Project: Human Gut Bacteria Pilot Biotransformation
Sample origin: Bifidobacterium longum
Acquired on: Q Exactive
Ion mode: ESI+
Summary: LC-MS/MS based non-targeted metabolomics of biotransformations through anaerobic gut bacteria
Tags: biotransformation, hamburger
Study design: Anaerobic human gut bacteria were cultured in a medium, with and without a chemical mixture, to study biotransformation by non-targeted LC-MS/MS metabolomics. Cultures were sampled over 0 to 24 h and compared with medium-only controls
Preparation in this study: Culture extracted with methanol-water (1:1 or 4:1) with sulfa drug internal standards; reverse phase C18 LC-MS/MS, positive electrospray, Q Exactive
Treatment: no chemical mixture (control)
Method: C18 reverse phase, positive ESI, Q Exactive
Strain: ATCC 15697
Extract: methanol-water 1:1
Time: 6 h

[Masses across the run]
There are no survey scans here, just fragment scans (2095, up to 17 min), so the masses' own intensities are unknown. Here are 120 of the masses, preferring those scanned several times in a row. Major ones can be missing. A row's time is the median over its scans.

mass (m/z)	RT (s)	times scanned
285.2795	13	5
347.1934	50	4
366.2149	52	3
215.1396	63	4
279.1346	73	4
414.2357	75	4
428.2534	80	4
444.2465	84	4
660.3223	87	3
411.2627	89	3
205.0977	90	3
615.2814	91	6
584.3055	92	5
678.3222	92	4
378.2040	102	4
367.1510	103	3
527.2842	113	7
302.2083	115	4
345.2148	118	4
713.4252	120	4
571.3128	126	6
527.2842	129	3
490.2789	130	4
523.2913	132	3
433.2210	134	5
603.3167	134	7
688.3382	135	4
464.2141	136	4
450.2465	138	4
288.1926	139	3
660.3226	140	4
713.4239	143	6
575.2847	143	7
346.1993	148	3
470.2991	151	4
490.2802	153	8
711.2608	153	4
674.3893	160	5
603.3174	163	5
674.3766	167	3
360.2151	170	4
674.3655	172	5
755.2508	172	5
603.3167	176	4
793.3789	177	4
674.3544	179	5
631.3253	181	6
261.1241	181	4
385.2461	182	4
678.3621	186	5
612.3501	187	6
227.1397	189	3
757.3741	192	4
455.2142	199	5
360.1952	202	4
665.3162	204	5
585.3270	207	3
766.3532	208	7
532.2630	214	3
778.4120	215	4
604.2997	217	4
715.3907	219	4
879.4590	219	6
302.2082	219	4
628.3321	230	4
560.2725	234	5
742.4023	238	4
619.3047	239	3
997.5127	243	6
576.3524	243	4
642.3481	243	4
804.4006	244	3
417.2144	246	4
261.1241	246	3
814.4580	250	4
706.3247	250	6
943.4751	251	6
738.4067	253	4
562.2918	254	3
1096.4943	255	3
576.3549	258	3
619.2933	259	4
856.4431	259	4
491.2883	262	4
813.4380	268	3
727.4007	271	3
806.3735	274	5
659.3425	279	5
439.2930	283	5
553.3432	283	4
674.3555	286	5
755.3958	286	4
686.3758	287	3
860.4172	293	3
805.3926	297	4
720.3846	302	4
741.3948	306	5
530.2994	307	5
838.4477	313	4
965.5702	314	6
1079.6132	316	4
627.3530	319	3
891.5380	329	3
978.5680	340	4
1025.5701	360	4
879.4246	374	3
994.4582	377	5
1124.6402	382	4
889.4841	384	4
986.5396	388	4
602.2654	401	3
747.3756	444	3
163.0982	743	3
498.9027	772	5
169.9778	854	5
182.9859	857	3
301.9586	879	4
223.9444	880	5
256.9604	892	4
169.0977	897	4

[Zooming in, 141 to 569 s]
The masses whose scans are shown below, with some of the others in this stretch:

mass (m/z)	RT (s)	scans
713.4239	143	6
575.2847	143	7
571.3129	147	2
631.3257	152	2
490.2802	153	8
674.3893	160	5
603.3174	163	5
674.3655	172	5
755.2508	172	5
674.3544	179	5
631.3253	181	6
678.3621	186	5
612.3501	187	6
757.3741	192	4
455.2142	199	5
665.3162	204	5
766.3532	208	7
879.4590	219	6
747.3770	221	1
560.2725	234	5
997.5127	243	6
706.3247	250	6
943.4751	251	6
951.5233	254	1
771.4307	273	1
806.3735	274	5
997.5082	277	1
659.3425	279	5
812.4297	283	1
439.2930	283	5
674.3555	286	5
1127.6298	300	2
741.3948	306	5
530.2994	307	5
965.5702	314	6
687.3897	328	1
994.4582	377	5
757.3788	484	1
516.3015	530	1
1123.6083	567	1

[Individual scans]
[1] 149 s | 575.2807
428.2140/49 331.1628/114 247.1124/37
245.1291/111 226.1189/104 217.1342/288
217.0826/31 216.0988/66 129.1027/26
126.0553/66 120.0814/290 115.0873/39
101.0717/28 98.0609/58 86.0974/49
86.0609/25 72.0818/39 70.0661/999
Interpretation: [M+H]+ of C27H38N6O8; probably NC(=O)CCC(NC(=O)C1CCCN1C(=O)C1CCCN1C(=O)C(N)Cc1ccccc1)C(=O)NC(CO)C(=O)O or a near isomer. (p = 0.73). Likely class: Polypeptides.
Assigned peaks:
70.0661 C4H8N+
86.0974 C5H12N+
98.0609 C5H8NO+
120.0814 C8H10N+
126.0553 C6H8NO2+
216.0988 C8H14N3O4+
217.1342 C13H17N2O+
226.1189 C10H16N3O3+
245.1291 C14H17N2O2+
331.1628 C13H23N4O6+
428.2140 C18H30N5O7+ (loss of C9H9NO)

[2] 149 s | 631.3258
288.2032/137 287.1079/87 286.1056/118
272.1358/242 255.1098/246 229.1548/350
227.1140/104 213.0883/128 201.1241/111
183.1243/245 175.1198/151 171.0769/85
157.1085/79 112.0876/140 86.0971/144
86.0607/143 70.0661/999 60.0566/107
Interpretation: Ion formula probably C26H47N8O8S+. (p = 0.78).
Assigned peaks:
70.0661 C4H8N+
86.0607 C4H8NO+
86.0971 C5H12N+
112.0876 C5H10N3+
157.1085 C6H13N4O+
171.0769 C7H11N2O3+
175.1198 C6H15N4O2+
183.1243 C8H15N4O+
201.1241 C9H17N2O3+
229.1548 C11H21N2O3+
255.1098 C10H15N4O4+

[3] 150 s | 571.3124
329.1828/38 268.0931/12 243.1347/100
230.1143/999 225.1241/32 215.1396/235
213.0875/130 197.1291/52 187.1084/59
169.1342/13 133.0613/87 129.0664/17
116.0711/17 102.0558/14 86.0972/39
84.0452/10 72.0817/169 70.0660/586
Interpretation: Low-mass fragments fit 72.0817 C4H10N+, 70.0660 C4H8N+. Possible markers: 70.0660 (proline immonium). No formula scored well. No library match.

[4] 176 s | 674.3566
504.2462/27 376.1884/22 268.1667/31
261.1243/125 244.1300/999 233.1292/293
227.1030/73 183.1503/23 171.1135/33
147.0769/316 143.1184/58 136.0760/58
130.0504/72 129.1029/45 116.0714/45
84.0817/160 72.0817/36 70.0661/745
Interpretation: Ion formula probably C32H48N7O9+. A better scan would help confirm this. (p = 0.84).
Assigned peaks:
70.0661 C4H8N+
84.0817 C5H10N+
116.0714 C5H10NO2+
129.1029 C6H13N2O+
130.0504 C5H8NO3+
136.0760 C8H10NO+
143.1184 C7H15N2O+
147.0769 C5H11N2O3+
227.1030 C10H15N2O4+
233.1292 C13H17N2O2+
244.1300 C10H18N3O4+
261.1243 C14H17N2O3+

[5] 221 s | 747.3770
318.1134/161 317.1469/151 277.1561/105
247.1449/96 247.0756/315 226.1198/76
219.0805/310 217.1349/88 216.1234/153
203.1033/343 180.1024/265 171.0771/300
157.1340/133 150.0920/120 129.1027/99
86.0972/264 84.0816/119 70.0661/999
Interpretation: Low-mass fragments fit 171.0771 C7H11N2O3+, 157.1340 C8H17N2O+, 150.0920 C9H12NO+, 129.1027 C6H13N2O+, 86.0972 C5H12N+, 84.0816 C5H10N+, 70.0661 C4H8N+. Possible markers: 86.0972 (leucine or isoleucine immonium), 70.0661 (proline immonium). No formula scored well. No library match.

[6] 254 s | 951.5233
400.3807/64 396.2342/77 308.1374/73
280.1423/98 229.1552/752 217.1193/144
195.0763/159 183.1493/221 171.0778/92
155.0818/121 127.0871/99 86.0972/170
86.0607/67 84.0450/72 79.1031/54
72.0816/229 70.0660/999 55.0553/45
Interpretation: Low-mass fragments fit 127.0871 C6H11N2O+, 86.0972 C5H12N+, 86.0607 C4H8NO+, 84.0450 C4H6NO+, 72.0816 C4H10N+, 70.0660 C4H8N+. Possible markers: 86.0972 (leucine or isoleucine immonium), 70.0660 (proline immonium). No formula scored well. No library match.

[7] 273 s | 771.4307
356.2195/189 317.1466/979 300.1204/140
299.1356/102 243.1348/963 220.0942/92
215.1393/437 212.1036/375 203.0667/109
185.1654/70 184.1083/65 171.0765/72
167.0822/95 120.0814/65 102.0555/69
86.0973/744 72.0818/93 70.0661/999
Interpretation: Low-mass fragments fit 171.0765 C7H11N2O3+, 167.0822 C8H11N2O2+, 120.0814 C8H10N+, 102.0555 C4H8NO2+, 86.0973 C5H12N+, 70.0661 C4H8N+. Possible markers: 86.0973 (leucine or isoleucine immonium), 70.0661 (proline immonium). No formula scored well. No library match.

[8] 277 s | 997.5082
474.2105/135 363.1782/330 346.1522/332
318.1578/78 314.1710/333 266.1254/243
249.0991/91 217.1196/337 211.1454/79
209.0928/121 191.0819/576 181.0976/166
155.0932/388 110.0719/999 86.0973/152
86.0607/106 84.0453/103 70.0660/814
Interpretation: Likely formula C46H68N12O13 ([M+H]+, ion C46H69N12O13+). (p = 0.74).
Assigned peaks:
70.0660 C4H8N+
84.0453 C4H6NO+
86.0607 C4H8NO+
86.0973 C5H12N+
110.0719 C5H8N3+
155.0932 C6H11N4O+
181.0976 C9H13N2O2+
191.0819 C10H11N2O2+
209.0928 C10H13N2O3+
211.1454 C11H19N2O2+
249.0991 C11H13N4O3+
318.1578 C15H20N5O3+

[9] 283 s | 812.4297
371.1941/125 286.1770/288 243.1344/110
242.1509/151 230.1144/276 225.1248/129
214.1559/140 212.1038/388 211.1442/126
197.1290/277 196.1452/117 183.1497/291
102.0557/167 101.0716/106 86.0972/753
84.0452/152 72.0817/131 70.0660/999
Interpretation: Low-mass fragments fit 102.0557 C4H8NO2+, 101.0716 C4H9N2O+, 86.0972 C5H12N+, 84.0452 C4H6NO+, 72.0817 C4H10N+, 70.0660 C4H8N+. Possible markers: 86.0972 (leucine or isoleucine immonium), 84.0452 (glutamate or glutamine fragment), 70.0660 (proline immonium). No formula scored well. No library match.

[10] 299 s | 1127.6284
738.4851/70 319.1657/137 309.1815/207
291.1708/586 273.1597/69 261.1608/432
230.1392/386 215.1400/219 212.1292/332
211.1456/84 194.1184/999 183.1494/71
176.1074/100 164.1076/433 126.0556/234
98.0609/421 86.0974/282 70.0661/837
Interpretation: Low-mass fragments fit 164.1076 C10H14NO+, 126.0556 C6H8NO2+, 98.0609 C5H8NO+, 86.0974 C5H12N+. Possible markers: 86.0974 (leucine or isoleucine immonium). No formula scored well. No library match.

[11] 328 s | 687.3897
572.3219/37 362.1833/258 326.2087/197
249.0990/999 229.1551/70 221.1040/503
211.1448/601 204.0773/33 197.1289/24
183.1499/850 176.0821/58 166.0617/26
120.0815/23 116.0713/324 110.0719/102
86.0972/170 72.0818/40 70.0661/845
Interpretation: Low-mass fragments fit 116.0713 C5H10NO2+, 110.0719 C5H8N3+, 86.0972 C5H12N+, 70.0661 C4H8N+. Possible markers: 86.0972 (leucine or isoleucine immonium), 70.0661 (proline immonium). No formula scored well. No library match.

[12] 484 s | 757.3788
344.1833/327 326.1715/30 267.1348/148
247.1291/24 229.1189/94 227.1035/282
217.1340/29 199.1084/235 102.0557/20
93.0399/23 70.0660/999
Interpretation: Low-mass fragments fit 70.0660 C4H8N+. Possible markers: 70.0660 (proline immonium). Ranked ion formulas (unconfirmed): C36H57N2O15+, score 0.13. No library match.

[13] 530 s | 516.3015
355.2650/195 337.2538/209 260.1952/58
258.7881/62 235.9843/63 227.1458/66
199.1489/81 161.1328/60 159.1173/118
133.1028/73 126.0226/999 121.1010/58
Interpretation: [M+H]+ of C26H45NO7S; probably taurohyocholic acid, CC(CCC(=O)NCCS(=O)(=O)O)C1CCC2C3C(O)C(O)C4CC(O)CCC4(C)C3CCC12C or a near isomer. (p = 0.73). Likely class: Steroids and steroid derivatives.
Chance of each structure for C26H45NO7S [M+H]+:
taurohyocholic acid, CC(CCC(=O)NCCS(=O)(=O)O)C1CCC2C3C(O)C(O)C4CC(O)CCC4(C)C3CCC12C (10%)
CC(CCC(=O)NCCS(=O)(=O)O)C1CCC2C3(O)CCC4CC(O)CCC4(C)C3CC(O)C12C (6%)
not listed (84%)
Assigned peaks:
121.1010 C9H13+
126.0226 C2H8NO3S+
159.1173 C12H15+
161.1328 C12H17+
199.1489 C15H19+
337.2538 C24H33O+
355.2650 C24H35O2+

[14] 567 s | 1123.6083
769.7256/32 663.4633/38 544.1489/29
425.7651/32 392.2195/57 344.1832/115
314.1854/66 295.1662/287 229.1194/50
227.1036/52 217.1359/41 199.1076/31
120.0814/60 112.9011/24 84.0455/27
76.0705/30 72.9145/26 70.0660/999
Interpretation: Low-mass fragments fit 120.0814 C8H10N+, 70.0660 C4H8N+. Possible markers: 70.0660 (proline immonium). No formula scored well. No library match.

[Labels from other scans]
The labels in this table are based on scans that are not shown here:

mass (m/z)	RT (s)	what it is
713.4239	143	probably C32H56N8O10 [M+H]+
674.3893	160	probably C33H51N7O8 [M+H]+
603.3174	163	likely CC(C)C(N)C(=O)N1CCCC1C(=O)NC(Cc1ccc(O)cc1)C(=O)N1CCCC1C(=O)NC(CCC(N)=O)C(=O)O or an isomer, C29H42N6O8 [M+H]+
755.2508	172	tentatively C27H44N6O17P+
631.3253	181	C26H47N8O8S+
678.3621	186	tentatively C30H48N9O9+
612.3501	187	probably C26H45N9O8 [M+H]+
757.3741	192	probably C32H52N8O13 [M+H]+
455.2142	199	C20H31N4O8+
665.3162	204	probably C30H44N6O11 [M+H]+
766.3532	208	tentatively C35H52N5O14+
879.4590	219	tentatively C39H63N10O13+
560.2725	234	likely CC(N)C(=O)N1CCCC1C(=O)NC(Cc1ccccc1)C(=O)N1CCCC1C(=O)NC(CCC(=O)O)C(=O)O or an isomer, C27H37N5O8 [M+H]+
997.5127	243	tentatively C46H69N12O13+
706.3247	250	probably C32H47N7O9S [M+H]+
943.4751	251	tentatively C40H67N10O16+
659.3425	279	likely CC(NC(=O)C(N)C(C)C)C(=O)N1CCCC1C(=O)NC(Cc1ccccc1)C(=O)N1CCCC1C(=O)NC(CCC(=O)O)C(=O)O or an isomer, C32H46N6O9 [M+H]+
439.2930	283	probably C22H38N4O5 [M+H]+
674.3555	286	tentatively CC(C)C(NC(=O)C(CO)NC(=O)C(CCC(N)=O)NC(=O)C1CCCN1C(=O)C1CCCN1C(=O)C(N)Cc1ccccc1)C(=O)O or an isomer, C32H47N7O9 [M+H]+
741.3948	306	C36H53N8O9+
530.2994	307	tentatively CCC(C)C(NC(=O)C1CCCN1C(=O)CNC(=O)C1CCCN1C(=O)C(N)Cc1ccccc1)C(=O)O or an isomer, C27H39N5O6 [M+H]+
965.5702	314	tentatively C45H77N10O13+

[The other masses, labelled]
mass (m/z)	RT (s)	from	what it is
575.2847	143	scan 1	likely NC(=O)CCC(NC(=O)C1CCCN1C(=O)C1CCCN1C(=O)C(N)Cc1ccccc1)C(=O)NC(CO)C(=O)O or an isomer, C27H38N6O8 [M+H]+
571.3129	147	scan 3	unknown
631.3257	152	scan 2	tentatively C26H47N8O8S+
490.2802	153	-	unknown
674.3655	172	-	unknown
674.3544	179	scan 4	tentatively C32H48N7O9+
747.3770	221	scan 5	unknown
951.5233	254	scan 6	unknown
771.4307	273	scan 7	unknown
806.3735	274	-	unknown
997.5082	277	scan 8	probably C46H68N12O13 [M+H]+
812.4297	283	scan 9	unknown
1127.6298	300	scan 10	unknown
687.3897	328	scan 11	unknown
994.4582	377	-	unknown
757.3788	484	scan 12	unknown
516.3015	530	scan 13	likely taurohyocholic acid or an isomer, C26H45NO7S [M+H]+
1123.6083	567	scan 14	unknown